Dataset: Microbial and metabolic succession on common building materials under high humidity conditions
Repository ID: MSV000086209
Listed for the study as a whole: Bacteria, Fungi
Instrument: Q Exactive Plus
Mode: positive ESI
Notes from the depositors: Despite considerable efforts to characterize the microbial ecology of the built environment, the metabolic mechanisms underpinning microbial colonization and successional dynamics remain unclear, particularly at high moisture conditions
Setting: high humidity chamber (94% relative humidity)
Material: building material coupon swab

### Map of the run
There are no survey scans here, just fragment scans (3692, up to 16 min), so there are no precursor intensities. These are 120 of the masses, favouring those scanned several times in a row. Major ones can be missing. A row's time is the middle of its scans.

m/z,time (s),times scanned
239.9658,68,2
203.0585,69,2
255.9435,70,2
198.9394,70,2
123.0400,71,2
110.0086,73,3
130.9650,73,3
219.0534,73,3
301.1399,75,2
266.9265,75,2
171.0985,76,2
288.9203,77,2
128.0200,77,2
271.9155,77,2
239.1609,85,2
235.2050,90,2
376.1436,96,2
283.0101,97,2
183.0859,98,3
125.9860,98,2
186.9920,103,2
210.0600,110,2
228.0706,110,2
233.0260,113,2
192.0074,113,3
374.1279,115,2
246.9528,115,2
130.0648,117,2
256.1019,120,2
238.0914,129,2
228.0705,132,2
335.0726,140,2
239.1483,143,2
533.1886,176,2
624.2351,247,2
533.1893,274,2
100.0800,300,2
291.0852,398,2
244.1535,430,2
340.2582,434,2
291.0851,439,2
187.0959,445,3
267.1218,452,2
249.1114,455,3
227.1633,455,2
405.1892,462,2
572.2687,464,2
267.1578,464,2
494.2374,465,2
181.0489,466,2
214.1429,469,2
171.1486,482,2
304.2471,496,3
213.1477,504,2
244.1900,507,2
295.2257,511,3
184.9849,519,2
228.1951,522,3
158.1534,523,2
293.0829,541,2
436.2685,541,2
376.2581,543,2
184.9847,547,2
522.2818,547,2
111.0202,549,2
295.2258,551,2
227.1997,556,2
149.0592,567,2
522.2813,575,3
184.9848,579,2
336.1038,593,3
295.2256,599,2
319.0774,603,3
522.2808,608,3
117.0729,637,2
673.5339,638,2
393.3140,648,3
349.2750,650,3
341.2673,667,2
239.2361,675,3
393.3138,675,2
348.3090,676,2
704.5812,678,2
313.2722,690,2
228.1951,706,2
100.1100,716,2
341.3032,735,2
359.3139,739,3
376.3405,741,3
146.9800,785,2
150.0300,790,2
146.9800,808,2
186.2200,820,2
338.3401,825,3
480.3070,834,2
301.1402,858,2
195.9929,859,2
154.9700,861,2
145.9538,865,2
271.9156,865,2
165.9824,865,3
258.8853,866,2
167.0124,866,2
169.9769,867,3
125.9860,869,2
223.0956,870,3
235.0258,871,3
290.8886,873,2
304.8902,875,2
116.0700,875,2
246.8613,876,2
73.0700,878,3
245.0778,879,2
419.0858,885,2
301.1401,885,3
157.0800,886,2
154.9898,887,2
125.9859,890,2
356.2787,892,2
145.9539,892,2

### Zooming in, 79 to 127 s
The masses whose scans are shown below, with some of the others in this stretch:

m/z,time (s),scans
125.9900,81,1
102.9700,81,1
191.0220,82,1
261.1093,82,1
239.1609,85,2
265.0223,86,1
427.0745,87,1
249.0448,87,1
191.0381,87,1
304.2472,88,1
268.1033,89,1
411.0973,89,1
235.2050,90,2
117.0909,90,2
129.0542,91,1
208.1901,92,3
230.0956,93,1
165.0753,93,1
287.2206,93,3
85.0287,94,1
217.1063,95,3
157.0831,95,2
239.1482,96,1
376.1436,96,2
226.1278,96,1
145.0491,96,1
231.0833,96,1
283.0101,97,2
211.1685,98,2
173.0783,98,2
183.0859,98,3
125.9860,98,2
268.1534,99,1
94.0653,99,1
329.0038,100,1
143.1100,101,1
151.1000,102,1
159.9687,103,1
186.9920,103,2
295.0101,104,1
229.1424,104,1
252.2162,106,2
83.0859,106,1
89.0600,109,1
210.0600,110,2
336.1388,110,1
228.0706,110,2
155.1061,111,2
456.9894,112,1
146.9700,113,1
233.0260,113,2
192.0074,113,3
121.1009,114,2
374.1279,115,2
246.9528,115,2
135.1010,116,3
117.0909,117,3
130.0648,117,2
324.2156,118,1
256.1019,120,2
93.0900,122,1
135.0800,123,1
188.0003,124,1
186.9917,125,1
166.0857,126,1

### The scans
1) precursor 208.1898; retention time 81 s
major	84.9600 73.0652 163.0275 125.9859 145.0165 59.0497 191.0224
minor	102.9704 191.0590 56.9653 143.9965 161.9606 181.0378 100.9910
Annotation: Best ion formula, uncertain: C10H26NO3+. A better scan would help confirm this. Some main peaks are unassigned, so the spectrum may be mixed.

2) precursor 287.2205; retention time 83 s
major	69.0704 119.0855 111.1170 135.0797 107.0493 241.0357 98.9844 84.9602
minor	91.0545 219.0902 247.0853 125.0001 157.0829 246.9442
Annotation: Likely 2,2,4-Trimethyl-1,3-pentadienol diisobutyrate, CC(C)C(=O)OCC(C)(C)C(OC(=O)C(C)C)C(C)C (C16H30O4, [M+H]+).
Candidates for C16H30O4 [M+H]+, with the chance of each: 2,2,4-Trimethyl-1,3-pentadienol diisobutyrate, CC(C)C(=O)OCC(C)(C)C(OC(=O)C(C)C)C(C)C, p=0.79 | something else, p=0.21

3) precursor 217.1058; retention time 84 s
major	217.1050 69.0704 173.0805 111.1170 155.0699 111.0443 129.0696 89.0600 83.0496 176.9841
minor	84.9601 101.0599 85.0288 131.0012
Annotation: Low-mass fragments fit 129.0696 C10H9+, 111.1170 C8H15+, 111.0443 C6H7O2+, 89.0600 C4H9O2+, 69.0704 C5H9+. Possible markers: 89.0600 (polyethylene glycol unit). Candidate ion formulas, none certain: C10H17O5+ 0.87. The first would be C10H16O5 as [M+H]+. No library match.

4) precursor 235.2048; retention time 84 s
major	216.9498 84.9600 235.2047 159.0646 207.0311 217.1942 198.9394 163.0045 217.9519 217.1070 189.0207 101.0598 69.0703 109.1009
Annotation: Neutral losses: H2O to 217.1942. Composition C16H27O+; not identified further. A better scan would help confirm this. Some main peaks are unassigned, so the spectrum may be mixed.

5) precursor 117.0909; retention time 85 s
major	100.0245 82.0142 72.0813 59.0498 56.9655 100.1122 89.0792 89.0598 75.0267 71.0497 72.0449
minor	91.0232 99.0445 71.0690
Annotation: Neutral losses: C2H4 to 89.0598, C2H6O to 71.0497. Best ion formula, uncertain: C6H13O2+. Some main peaks are unassigned, so the spectrum may be mixed.

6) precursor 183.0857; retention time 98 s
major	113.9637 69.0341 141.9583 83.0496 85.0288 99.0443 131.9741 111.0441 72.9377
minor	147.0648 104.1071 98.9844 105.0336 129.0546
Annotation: Composition C6H15O6+; not identified further.

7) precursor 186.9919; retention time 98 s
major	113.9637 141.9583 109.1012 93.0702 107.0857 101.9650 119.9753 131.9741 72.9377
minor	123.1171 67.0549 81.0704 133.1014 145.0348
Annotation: Likely inorganic or metal-containing ion.

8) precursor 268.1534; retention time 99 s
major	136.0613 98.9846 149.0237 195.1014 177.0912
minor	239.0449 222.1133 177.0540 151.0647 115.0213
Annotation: Neutral losses: C3H9NO2 to 177.0912. Best ion formula, uncertain: C14H22NO4+. Likely class: Benzene and substituted derivatives. A better scan would help confirm this.

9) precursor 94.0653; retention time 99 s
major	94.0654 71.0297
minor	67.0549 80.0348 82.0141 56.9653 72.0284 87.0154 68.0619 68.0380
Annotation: Neutral losses: HCN to 67.0549. Best ion formula, uncertain: C6H8N+. May be an in-source fragment.

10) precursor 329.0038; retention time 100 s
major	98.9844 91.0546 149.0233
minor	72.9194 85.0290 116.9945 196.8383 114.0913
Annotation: Candidate ion formulas, none certain: C12H10O9P+ 0.70; C14H10KO7+ 0.24. Under C12H10O9P+: assigned ions: 149.0233 C8H5O3+, 98.9844 H4O4P+, 91.0546 C7H7+. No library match.

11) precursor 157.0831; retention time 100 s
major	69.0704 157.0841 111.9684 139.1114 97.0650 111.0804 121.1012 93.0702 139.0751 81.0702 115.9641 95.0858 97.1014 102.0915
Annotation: Best ion formula, uncertain: C6H14NaO3+. A better scan would help confirm this.

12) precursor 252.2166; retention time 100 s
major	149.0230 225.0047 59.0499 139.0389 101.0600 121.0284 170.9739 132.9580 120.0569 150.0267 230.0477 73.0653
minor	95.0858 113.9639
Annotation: Formula: undetermined. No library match.

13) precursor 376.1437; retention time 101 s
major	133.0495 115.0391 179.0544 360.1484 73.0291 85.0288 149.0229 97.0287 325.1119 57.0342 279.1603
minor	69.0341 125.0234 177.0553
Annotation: [M+NH4]+ of C12H22O12; probably Lactobionic acid, O=C(O)C(O)C(O)C(OC1OC(CO)C(O)C(O)C1O)C(O)CO or a near isomer.

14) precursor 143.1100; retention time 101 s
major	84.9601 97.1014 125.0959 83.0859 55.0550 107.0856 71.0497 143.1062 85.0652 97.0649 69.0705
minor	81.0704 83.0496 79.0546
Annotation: Formula: undetermined. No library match.

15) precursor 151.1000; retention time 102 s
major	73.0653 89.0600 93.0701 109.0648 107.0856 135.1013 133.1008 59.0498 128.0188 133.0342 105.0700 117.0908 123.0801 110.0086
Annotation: Low-mass fragments fit 107.0856 C8H11+, 105.0700 C8H9+, 93.0701 C7H9+. Formula: undetermined. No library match.

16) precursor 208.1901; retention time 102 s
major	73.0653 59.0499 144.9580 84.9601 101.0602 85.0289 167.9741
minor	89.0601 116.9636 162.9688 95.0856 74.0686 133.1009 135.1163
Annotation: Ion C10H26NO3+, likely [M+NH4]+ of C10H22O3; structure open.

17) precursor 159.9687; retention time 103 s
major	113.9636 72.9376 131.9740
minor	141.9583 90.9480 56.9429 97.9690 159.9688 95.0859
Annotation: Likely inorganic or metal-containing ion.

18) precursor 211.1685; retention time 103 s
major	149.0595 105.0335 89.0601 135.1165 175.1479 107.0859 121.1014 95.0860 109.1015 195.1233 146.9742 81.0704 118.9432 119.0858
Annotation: Neutral losses: 2 H2O to 175.1479. Composition C13H23O2+; not identified further. A better scan would help confirm this.
Candidates for C13H22O2 [M+H]+, with the chance of each: Octahydro-2,5,5,8a-tetramethyl-7H-1-benzopyran-7-one, CC1CCC2C(C)(C)CC(=O)CC2(C)O1, p=0.07 | CC1(C)CCCC2(C)OC(=O)CCCC12, p=0.03 | something else, p=0.90

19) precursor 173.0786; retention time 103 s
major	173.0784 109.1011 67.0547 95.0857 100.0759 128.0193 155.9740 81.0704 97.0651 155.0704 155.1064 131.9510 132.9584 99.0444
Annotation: Best ion formula, uncertain: C6H14NaO4+. A better scan would help confirm this.

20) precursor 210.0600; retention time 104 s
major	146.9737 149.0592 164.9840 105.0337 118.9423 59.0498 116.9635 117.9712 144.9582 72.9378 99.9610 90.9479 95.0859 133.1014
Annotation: Composition C6H12NO7+; not identified further. Some main peaks are unassigned, so the spectrum may be mixed.

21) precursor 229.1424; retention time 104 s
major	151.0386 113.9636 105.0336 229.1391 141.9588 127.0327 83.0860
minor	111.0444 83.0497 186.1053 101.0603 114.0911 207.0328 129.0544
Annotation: Neutral losses: C6H10O4 to 83.0860. Best ion formula, uncertain: C12H21O4+. The call may need more than this one scan. Some main peaks are unassigned, so the spectrum may be mixed.

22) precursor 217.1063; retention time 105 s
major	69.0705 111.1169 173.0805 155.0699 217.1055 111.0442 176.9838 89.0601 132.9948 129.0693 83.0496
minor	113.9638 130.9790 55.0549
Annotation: Peaks explained: 173.0805 C8H13O4+, 111.1169 C8H15+, 69.0705 C5H9+. Ion C10H17O5+, likely [M+H]+ of C10H16O5; structure open.

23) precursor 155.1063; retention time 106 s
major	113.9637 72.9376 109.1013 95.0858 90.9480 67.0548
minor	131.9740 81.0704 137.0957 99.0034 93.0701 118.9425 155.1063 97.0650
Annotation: Neutral losses: CH2O2 to 109.1013, C2H4O2 to 95.0858. Fragment formulas: 137.0957 C9H13O+, 109.1013 C8H13+, 95.0858 C7H11+, 93.0701 C7H9+, 81.0704 C6H9+, 67.0548 C5H7+. Ion C9H15O2+, likely [M+H]+ of C9H14O2; structure open. Some main peaks are unassigned, so the spectrum may be mixed.

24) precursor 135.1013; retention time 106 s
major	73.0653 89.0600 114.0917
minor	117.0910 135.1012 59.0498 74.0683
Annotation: Neutral losses: C2H6O to 89.0600. Likely 2-(2-Ethoxyethoxy)ethanol, CCOCCOCCO (C6H14O3, [M+H]+). Likely class: Organooxygen compounds.
Candidates for C6H14O3 [M+H]+, with the chance of each: 2-(2-Ethoxyethoxy)ethanol, CCOCCOCCO, p=0.80 | something else, p=0.20

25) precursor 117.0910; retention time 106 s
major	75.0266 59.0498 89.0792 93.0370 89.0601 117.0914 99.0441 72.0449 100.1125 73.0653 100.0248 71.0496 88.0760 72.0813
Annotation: Neutral losses: C2H4 to 89.0601, C2H6O to 71.0496. Fragment formulas: 89.0601 C4H9O2+, 73.0653 C4H9O+, 71.0496 C4H7O+, 59.0498 C3H7O+. Composition C6H13O2+; not identified further. Some main peaks are unassigned, so the spectrum may be mixed.

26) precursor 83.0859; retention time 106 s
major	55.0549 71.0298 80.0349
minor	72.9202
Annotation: Neutral losses: C2H4 to 55.0549. Best ion formula, uncertain: C6H11+.

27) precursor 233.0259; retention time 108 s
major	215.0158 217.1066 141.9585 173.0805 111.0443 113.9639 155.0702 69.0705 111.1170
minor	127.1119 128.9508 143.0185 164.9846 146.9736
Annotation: Neutral losses: H2O to 215.0158. Ion C6H10NaO8+, likely [M+Na]+ of C6H10O8; structure open. Some main peaks are unassigned, so the spectrum may be mixed.

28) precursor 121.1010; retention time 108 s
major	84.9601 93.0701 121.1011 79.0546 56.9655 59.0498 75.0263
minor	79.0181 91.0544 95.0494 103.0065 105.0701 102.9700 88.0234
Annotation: Neutral losses: C2H4 to 93.0701, C3H6 to 79.0546. Composition C9H13+; not identified further. Another ion of the same compound would help confirm this.

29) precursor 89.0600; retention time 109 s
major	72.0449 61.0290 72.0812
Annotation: Neutral losses: C2H4 to 61.0290. Composition C4H9O2+; not identified further. A better scan would help confirm this. Some main peaks are unassigned, so the spectrum may be mixed.

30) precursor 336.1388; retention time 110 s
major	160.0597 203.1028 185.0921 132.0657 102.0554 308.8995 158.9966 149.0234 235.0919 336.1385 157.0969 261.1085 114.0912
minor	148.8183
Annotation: Composition C12H22N3O8+; not identified further. Likely class: Carboxylic acids and derivatives.

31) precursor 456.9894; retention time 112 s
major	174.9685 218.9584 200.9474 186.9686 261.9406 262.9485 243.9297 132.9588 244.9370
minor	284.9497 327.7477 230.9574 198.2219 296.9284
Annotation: Likely inorganic or metal-containing ion.

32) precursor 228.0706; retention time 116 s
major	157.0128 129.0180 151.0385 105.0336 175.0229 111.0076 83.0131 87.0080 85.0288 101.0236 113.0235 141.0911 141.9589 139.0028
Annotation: Comes out with scan 27, and the two masses fit one molecule, C6H10O8, as [M+Na]+ there and [M+NH4]+ here. That would make the ion C6H14NO8+.

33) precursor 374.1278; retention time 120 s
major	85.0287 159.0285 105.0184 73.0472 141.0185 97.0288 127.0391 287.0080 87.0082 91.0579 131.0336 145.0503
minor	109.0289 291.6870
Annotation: Fragment formulas: 159.0285 C6H7O5+, 141.0185 C6H5O4+, 127.0391 C6H7O3+, 105.0184 C3H5O4+, 97.0288 C5H5O2+, 85.0287 C4H5O2+. Ion C12H24NO12+, likely [M+NH4]+ of C12H20O12; structure open. Likely class: Organooxygen compounds.

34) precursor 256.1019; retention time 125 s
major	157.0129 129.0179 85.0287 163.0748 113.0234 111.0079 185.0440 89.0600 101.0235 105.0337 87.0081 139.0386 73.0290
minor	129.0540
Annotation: Assigned ions: 157.0129 C6H5O5+, 129.0179 C5H5O4+, 85.0287 C4H5O2+. Ion C8H18NO8+, likely [M+NH4]+ of C8H14O8; structure open.

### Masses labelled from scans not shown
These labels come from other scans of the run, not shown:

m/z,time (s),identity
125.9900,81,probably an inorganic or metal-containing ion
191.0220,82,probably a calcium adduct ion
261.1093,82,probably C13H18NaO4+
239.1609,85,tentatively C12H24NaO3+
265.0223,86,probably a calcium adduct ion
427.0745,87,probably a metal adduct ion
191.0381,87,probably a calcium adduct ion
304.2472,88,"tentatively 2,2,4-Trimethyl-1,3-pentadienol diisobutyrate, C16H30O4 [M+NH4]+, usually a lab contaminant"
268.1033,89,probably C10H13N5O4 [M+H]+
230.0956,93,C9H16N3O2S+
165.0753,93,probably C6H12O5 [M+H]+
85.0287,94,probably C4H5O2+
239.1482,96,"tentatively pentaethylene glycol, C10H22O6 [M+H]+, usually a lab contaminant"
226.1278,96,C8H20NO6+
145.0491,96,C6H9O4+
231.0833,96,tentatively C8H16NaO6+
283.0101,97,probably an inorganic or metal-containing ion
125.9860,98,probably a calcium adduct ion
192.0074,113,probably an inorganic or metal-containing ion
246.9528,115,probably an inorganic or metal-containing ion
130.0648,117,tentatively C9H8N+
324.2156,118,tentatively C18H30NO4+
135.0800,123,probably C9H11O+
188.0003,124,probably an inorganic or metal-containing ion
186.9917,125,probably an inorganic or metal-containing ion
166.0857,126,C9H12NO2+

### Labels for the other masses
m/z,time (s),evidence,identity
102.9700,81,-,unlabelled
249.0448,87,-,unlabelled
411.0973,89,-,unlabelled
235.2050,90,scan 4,probably C16H27O+ (the spectrum may be mixed)
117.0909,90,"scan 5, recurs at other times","tentatively C6H13O2+ (the spectrum may be mixed) (perhaps background, or a peak's tail)"
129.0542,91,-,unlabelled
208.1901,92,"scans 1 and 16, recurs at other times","probably C10H22O3 [M+NH4]+ (perhaps background, or a peak's tail)"
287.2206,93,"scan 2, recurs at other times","likely 2,2,4-Trimethyl-1,3-pentadienol diisobutyrate, C16H30O4 [M+H]+, usually a lab contaminant (perhaps background, or a peak's tail)"
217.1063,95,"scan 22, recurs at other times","probably C10H16O5 [M+H]+ (perhaps background, or a peak's tail)"
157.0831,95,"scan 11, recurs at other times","tentatively C6H14NaO3+ (perhaps background, or a peak's tail)"
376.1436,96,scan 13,"likely Lactobionic acid or an isomer, C12H22O12 [M+NH4]+"
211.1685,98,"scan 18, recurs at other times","probably C13H23O2+ (perhaps background, or a peak's tail)"
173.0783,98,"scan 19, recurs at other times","tentatively C6H14NaO4+ (perhaps background, or a peak's tail)"
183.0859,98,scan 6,C6H15O6+
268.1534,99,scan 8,tentatively C14H22NO4+
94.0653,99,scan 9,tentatively C6H8N+
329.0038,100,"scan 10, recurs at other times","unlabelled (perhaps background, or a peak's tail)"
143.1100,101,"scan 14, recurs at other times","unlabelled (perhaps background, or a peak's tail)"
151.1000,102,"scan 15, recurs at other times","unlabelled (perhaps background, or a peak's tail)"
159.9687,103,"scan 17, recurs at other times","probably an inorganic or metal-containing ion (perhaps background, or a peak's tail)"
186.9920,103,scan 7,probably an inorganic or metal-containing ion
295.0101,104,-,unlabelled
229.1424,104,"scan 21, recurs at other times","tentatively C12H21O4+ (the spectrum may be mixed) (perhaps background, or a peak's tail)"
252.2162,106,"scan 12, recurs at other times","unlabelled (perhaps background, or a peak's tail)"
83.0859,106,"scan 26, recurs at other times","tentatively C6H11+ (perhaps background, or a peak's tail)"
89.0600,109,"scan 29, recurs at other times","probably C4H9O2+ (the spectrum may be mixed) (perhaps background, or a peak's tail)"
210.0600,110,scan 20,probably C6H12NO7+ (the spectrum may be mixed)
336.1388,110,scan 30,C12H22N3O8+
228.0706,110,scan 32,probably C6H10O8 [M+NH4]+
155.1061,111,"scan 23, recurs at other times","probably C9H14O2 [M+H]+ (the spectrum may be mixed) (perhaps background, or a peak's tail)"
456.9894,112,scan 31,probably an inorganic or metal-containing ion
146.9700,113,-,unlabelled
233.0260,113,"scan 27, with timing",probably [M+Na]+ of the molecule that gives 228.0706 (C6H10O8)
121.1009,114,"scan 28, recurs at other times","probably C9H13+ (perhaps background, or a peak's tail)"
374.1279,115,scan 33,probably C12H20O12 [M+NH4]+
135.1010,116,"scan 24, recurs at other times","likely 2-(2-Ethoxyethoxy)ethanol, C6H14O3 [M+H]+, usually a lab contaminant (perhaps background, or a peak's tail)"
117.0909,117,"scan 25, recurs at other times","probably C6H13O2+ (the spectrum may be mixed) (perhaps background, or a peak's tail)"
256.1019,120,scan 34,probably C8H14O8 [M+NH4]+
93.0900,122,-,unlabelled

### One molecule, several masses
- At 110 s, 2 masses probably come from one molecule, C6H10O8: 228.0706 [M+NH4]+ and 233.0260 [M+Na]+.